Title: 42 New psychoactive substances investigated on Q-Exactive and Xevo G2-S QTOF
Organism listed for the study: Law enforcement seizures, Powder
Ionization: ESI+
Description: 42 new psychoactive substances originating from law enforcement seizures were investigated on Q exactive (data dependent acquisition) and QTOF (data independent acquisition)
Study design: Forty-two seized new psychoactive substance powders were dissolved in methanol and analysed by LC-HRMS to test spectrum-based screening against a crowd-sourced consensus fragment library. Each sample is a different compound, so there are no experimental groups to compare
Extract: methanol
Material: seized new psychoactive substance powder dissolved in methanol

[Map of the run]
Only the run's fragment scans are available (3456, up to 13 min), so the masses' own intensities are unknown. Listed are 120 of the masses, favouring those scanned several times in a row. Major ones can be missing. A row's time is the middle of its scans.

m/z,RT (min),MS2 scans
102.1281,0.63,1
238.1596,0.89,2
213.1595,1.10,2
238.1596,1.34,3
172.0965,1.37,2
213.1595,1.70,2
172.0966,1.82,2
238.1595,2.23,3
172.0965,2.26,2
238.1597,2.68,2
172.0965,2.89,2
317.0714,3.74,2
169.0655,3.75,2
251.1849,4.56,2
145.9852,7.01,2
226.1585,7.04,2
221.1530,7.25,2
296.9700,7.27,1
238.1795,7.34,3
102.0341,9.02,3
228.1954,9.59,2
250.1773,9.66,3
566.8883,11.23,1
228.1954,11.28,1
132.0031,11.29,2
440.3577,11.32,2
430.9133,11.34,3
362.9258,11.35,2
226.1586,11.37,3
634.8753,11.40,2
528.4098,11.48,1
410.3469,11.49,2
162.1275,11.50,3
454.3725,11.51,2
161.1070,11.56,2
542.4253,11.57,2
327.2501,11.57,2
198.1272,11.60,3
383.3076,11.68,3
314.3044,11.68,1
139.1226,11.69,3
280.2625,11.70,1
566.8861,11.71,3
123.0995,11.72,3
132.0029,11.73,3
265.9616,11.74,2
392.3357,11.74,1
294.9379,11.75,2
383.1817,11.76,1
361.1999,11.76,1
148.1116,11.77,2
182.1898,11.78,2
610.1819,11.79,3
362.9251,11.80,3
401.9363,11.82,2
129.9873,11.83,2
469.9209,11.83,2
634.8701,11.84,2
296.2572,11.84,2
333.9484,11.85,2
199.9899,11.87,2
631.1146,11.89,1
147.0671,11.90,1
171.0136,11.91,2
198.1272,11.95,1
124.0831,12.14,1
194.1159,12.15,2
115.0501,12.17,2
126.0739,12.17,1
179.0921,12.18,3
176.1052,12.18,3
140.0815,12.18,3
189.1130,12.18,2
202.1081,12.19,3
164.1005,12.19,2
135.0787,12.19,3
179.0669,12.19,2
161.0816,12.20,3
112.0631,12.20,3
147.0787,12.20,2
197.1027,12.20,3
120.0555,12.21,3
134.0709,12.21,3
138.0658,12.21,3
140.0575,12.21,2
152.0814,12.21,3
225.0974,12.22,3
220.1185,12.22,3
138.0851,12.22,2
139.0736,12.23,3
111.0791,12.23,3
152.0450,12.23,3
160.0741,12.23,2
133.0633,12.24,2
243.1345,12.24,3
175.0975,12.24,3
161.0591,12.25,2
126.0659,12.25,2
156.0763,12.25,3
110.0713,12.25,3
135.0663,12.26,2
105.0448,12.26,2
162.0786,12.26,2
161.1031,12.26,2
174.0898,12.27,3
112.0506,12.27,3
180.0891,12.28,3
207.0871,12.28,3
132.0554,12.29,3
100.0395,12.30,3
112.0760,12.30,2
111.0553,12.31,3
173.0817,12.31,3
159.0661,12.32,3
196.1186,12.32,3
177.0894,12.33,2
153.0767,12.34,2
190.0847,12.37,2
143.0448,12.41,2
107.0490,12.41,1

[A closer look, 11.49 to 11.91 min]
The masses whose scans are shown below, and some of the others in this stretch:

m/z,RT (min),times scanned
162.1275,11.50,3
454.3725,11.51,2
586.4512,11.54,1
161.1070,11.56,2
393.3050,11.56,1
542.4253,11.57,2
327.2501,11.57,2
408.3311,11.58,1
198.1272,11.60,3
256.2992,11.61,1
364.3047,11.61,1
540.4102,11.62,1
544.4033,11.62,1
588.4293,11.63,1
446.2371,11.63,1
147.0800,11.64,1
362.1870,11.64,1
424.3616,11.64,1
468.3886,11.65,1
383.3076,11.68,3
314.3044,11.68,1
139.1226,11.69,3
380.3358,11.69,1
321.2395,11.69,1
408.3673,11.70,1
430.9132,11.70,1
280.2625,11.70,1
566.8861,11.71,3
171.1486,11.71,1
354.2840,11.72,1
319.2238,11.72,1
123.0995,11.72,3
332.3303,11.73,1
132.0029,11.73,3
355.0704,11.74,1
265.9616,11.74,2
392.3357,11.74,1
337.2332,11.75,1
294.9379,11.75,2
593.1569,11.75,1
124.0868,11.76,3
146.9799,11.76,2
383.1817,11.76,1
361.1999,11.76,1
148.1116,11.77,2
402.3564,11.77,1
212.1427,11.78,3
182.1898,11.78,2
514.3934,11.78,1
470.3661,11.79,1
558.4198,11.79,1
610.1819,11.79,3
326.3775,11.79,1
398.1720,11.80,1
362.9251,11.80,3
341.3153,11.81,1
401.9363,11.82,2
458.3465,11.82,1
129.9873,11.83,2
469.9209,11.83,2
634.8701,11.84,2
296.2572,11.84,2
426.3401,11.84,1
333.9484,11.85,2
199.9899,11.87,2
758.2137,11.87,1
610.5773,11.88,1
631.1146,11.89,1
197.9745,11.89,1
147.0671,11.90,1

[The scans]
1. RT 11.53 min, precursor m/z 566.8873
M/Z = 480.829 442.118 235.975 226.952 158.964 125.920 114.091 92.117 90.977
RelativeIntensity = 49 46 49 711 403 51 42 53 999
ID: Reads as salt cluster ion.

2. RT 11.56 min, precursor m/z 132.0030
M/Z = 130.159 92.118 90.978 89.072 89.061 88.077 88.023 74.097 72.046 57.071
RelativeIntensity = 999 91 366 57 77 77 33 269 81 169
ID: No confident formula. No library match.

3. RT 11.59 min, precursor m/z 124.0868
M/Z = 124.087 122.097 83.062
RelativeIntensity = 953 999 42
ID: Ion formula probably C6H10N3+.

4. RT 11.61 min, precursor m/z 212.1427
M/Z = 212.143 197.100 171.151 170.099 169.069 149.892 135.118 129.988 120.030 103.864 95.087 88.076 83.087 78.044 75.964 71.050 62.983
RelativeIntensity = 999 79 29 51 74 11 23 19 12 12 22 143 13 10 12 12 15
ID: Small ions: 135.118 C10H15+, 95.087 C7H11+, 83.087 C6H11+. No confident formula. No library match.

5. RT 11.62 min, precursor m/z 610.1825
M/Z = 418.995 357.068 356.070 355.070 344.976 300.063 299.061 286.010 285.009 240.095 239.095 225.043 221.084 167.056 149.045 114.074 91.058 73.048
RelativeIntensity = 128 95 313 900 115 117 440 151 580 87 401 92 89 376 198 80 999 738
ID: Reads as siloxane background ion.

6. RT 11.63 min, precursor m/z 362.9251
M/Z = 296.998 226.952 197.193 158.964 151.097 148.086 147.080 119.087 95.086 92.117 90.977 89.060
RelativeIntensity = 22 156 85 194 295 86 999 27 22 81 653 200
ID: Reads as salt cluster ion. A better scan would help confirm this.

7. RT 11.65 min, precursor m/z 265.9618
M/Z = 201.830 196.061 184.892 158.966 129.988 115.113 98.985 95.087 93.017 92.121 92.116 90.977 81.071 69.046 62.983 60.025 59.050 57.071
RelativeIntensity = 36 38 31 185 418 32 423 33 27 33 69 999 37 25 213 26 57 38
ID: Reads as inorganic or metal-containing ion.

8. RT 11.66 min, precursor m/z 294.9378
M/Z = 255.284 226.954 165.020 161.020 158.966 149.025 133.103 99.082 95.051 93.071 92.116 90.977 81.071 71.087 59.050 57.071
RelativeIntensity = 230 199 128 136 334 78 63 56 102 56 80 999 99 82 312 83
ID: Small ions: 93.071 C7H9+, 81.071 C6H9+, 71.087 C5H11+, 59.050 C3H7O+, 57.071 C4H9+. No confident formula. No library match.

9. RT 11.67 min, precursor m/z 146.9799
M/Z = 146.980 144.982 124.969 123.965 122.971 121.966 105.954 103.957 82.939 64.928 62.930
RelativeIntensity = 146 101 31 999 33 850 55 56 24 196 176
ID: Reads as inorganic or metal-containing ion.

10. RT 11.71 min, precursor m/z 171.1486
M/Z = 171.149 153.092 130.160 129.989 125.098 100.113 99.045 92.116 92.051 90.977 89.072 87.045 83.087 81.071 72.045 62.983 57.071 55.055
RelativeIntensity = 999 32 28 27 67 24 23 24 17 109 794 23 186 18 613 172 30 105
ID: [M+H]+ of C9H18N2O, probably 3-Cyclohexyl-1,1-dimethylurea, CN(C)C(=O)NC1CCCCC1.
Peaks: 55.055 = C4H7+ (C5H12N2O lost); 72.045 = C3H6NO+ (C6H13N lost); 83.087 = C6H11+ (C3H8N2O lost); 89.072 = C3H9N2O+ (C6H10 lost); 125.098 = C8H13O+ (CH6N2 lost); 171.149 = C9H19N2O+ precursor
Possible structures for C9H18N2O [M+H]+ (probability): 3-Cyclohexyl-1,1-dimethylurea, CN(C)C(=O)NC1CCCCC1 71%; not listed 29%

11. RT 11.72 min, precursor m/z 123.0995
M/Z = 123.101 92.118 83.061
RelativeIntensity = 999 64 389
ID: Ion formula probably C8H12N+. What was isolated is the M+1 isotope of that ion.

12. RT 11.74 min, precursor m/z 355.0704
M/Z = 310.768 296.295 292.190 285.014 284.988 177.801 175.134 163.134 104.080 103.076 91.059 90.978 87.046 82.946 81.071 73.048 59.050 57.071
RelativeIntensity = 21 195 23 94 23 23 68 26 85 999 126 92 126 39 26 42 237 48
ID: Reads as siloxane background ion. A better scan would help confirm this.

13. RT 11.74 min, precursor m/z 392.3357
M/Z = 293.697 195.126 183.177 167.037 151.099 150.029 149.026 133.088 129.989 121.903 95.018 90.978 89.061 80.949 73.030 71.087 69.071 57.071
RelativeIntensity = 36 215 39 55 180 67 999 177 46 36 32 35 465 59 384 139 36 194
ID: Ion C21H46NO5+, likely [M+NH4]+ of C21H42O5; structure open.
Peaks: 57.071 = C4H9+; 71.087 = C5H11+; 73.030 = C3H5O2+
Possible structures for C21H42O5 [M+NH4]+ (probability): CCCCCCCCCCCCCCOCCOCCOCCOC=O (in silico) 19%; not listed 81%

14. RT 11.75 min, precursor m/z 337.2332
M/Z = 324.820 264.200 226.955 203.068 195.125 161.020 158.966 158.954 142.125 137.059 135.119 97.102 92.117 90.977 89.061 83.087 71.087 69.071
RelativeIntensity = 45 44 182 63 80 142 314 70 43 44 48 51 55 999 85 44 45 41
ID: Small ions: 97.102 C7H13+, 89.061 C4H9O2+. No confident formula. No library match.

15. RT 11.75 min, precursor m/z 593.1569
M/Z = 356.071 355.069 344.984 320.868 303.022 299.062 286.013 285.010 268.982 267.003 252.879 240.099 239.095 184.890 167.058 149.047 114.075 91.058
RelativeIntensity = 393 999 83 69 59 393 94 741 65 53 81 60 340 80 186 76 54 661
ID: Reads as siloxane background ion.

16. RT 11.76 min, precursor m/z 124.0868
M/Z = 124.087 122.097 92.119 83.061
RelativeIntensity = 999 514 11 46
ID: Ion formula probably C6H10N3+.

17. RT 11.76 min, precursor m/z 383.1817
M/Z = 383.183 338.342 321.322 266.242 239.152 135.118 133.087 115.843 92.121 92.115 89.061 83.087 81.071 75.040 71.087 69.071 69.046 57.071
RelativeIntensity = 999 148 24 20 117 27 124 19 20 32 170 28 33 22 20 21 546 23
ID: Small ions: 89.061 C4H9O2+, 83.087 C6H11+, 81.071 C6H9+, 69.046 C3H5N2+. Tentative formulas, best first: C18H27N2O7+, score 0.16. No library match.

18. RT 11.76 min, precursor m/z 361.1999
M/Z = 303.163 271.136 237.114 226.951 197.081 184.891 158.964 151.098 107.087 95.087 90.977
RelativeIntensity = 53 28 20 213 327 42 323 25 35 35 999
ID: Ion formula probably C21H29O5+. This spectrum alone may not be enough to confirm it. Some main peaks are unassigned, so the spectrum may be mixed.

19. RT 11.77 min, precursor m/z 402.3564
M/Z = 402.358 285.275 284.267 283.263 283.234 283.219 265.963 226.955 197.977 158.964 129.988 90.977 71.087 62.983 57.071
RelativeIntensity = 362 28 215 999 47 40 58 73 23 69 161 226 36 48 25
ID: Ion formula probably C23H48NO4+.
Peaks: 283.263 = C18H35O2+ (C5H13NO2 lost); 402.358 = C23H48NO4+ precursor
Possible structures (probability): 2-hexadecanoyloxyethyl-bis(2-hydroxyethyl)-methylazanium, CCCCCCCCCCCCCCCC(=O)OCC[N+](C)(CCO)CCO as [M]+ 37%; 2-(2-prop-2-enoxyethoxy)ethyl hexadecanoate, C=CCOCCOCCOC(=O)CCCCCCCCCCCCCCC as [M+NH4]+ 4%; not listed 59%

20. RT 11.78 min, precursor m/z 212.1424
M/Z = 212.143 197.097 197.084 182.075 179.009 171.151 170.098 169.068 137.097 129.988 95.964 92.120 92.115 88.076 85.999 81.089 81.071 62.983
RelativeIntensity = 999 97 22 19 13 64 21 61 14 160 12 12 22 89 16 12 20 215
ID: Small ions: 81.071 C6H9+. No confident formula. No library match.

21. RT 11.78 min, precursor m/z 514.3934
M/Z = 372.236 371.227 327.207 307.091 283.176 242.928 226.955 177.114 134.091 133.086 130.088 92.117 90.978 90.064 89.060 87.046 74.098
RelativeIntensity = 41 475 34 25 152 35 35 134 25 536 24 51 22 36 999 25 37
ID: Tentatively CCCCCCCCCOCCOCCOCCOCCOCCOCCOCCOCCO (C25H52O9, [M+NH4]+). Likely class: Organooxygen compounds. A better scan would help confirm this.
Peaks: 89.060 = C4H9O2+; 133.086 = C6H13O3+; 177.114 = C8H17O4+; 283.176 = C12H27O7+; 371.227 = C16H35O9+ (C9H21N lost)
Possible structures for C25H52O9 [M+NH4]+ (probability): CCCCCCCCCOCCOCCOCCOCCOCCOCCOCCOCCO 57%; not listed 43%

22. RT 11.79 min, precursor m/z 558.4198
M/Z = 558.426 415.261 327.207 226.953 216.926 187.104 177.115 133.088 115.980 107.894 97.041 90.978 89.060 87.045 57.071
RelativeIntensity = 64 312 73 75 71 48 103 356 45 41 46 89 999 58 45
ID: Ion formula probably C27H60NO10+. This ion alone may not settle the call.
Peaks: 57.071 = C4H9+; 87.045 = C4H7O2+; 89.060 = C4H9O2+; 133.088 = C6H13O3+; 558.426 = C27H60NO10+ precursor

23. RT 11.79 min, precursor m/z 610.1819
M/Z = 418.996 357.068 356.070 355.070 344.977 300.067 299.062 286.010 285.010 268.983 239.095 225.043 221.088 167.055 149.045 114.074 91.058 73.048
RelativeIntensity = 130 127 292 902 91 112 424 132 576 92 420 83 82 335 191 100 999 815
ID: Reads as siloxane background ion.

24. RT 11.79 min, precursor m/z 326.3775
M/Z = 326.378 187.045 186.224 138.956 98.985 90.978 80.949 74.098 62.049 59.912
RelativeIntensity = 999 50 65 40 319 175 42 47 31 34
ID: Ion formula probably C22H48N+.

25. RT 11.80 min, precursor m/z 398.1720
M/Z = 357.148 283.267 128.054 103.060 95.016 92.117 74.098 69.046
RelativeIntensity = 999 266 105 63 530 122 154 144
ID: Small ions: 74.098 C4H12N+, 69.046 C3H5N2+. No confident formula. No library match.

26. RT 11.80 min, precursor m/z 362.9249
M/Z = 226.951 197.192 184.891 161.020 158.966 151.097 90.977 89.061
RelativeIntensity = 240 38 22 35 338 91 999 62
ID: Reads as salt cluster ion.

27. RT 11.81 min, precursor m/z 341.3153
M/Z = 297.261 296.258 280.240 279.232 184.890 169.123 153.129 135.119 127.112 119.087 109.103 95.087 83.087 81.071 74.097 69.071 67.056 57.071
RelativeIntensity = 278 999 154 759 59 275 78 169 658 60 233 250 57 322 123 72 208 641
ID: Ion formula probably C20H41N2O2+.
Peaks: 57.071 = C4H9+; 67.056 = C5H7+; 69.071 = C5H9+; 74.097 = C4H12N+; 81.071 = C6H9+; 83.087 = C6H11+; 95.087 = C7H11+; 109.103 = C8H13+; 119.087 = C9H11+; 127.112 = C8H15O+; 135.119 = C10H15+; 153.129 = C10H17O+ (C10H24N2O lost); 169.123 = C10H17O2+ (C10H24N2 lost); 296.258 = C18H34NO2+ (C2H7N lost)

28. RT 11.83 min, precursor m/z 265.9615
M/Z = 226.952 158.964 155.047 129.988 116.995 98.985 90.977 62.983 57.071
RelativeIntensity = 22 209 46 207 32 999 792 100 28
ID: Reads as inorganic or metal-containing ion.

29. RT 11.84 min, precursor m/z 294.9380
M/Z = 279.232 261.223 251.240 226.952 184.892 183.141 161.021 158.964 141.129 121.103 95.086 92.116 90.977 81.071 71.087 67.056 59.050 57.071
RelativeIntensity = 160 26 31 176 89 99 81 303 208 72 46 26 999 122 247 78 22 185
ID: Small ions: 81.071 C6H9+, 71.087 C5H11+, 67.056 C5H7+, 57.071 C4H9+. No confident formula. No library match.

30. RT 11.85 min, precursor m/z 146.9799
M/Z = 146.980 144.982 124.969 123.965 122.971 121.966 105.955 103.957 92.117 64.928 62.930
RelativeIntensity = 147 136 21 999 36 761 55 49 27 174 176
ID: Reads as inorganic or metal-containing ion.

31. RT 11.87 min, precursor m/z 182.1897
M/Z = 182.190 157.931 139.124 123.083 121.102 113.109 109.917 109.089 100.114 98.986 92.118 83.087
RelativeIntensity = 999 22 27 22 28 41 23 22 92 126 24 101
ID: Ion formula C12H24N+; adduct and structure open.

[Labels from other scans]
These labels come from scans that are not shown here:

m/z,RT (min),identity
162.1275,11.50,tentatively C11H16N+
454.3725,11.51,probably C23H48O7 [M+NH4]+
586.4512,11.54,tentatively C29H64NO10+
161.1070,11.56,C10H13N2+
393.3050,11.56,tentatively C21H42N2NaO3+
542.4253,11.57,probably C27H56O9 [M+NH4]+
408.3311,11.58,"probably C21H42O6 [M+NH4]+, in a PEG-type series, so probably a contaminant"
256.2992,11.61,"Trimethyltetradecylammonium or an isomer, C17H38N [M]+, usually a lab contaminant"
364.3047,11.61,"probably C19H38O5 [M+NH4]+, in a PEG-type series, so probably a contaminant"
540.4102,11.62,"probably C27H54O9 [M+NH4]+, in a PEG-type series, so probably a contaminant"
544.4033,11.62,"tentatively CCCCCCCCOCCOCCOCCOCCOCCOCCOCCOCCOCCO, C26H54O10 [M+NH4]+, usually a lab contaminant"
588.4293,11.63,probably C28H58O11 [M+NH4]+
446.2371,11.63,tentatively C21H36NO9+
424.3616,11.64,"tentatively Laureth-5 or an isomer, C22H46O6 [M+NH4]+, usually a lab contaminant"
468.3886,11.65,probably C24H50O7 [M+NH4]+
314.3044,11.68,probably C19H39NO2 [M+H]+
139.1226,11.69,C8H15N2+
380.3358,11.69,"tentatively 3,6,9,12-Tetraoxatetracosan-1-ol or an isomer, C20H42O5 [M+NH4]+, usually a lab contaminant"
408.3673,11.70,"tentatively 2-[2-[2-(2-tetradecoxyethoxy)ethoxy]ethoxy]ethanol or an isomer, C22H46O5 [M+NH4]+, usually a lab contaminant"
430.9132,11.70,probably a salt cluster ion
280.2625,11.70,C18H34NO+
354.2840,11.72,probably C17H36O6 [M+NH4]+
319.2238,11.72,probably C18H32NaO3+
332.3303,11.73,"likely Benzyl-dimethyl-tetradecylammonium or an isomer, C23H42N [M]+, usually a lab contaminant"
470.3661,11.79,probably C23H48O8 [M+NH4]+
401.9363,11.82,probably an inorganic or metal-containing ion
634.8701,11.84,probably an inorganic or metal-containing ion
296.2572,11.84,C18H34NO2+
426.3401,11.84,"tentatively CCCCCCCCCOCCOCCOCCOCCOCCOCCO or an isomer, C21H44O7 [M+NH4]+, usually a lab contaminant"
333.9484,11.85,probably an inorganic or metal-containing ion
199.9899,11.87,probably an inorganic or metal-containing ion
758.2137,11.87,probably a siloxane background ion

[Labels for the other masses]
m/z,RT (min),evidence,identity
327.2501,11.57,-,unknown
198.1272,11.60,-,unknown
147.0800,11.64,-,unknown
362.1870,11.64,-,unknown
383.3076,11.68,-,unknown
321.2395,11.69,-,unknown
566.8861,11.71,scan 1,probably a salt cluster ion
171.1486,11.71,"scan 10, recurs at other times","likely 3-Cyclohexyl-1,1-dimethylurea, C9H18N2O [M+H]+ (perhaps background, or a peak's tail)"
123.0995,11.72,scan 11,perhaps an isotope peak of C8H12N+
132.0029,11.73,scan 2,unknown
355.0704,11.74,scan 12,probably a siloxane background ion
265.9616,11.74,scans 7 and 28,probably an inorganic or metal-containing ion
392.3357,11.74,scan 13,probably C21H42O5 [M+NH4]+
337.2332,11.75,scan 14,unknown
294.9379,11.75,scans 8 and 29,unknown
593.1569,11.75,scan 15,probably a siloxane background ion
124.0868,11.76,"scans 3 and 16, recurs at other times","tentatively C6H10N3+ (perhaps background, or a peak's tail)"
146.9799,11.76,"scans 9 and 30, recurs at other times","probably an inorganic or metal-containing ion (perhaps background, or a peak's tail)"
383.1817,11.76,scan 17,unknown
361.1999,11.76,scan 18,tentatively C21H29O5+ (the spectrum may be mixed)
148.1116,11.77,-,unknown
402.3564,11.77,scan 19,tentatively C23H48NO4+
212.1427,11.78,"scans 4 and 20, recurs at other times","unknown (perhaps background, or a peak's tail)"
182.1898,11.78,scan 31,probably C12H24N+
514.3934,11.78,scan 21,"tentatively CCCCCCCCCOCCOCCOCCOCCOCCOCCOCCOCCO, C25H52O9 [M+NH4]+, usually a lab contaminant"
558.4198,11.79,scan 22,tentatively C27H60NO10+
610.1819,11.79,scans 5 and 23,probably a siloxane background ion
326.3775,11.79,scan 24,tentatively C22H48N+
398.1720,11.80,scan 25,unknown
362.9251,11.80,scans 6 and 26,probably a salt cluster ion
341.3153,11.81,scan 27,tentatively C20H41N2O2+
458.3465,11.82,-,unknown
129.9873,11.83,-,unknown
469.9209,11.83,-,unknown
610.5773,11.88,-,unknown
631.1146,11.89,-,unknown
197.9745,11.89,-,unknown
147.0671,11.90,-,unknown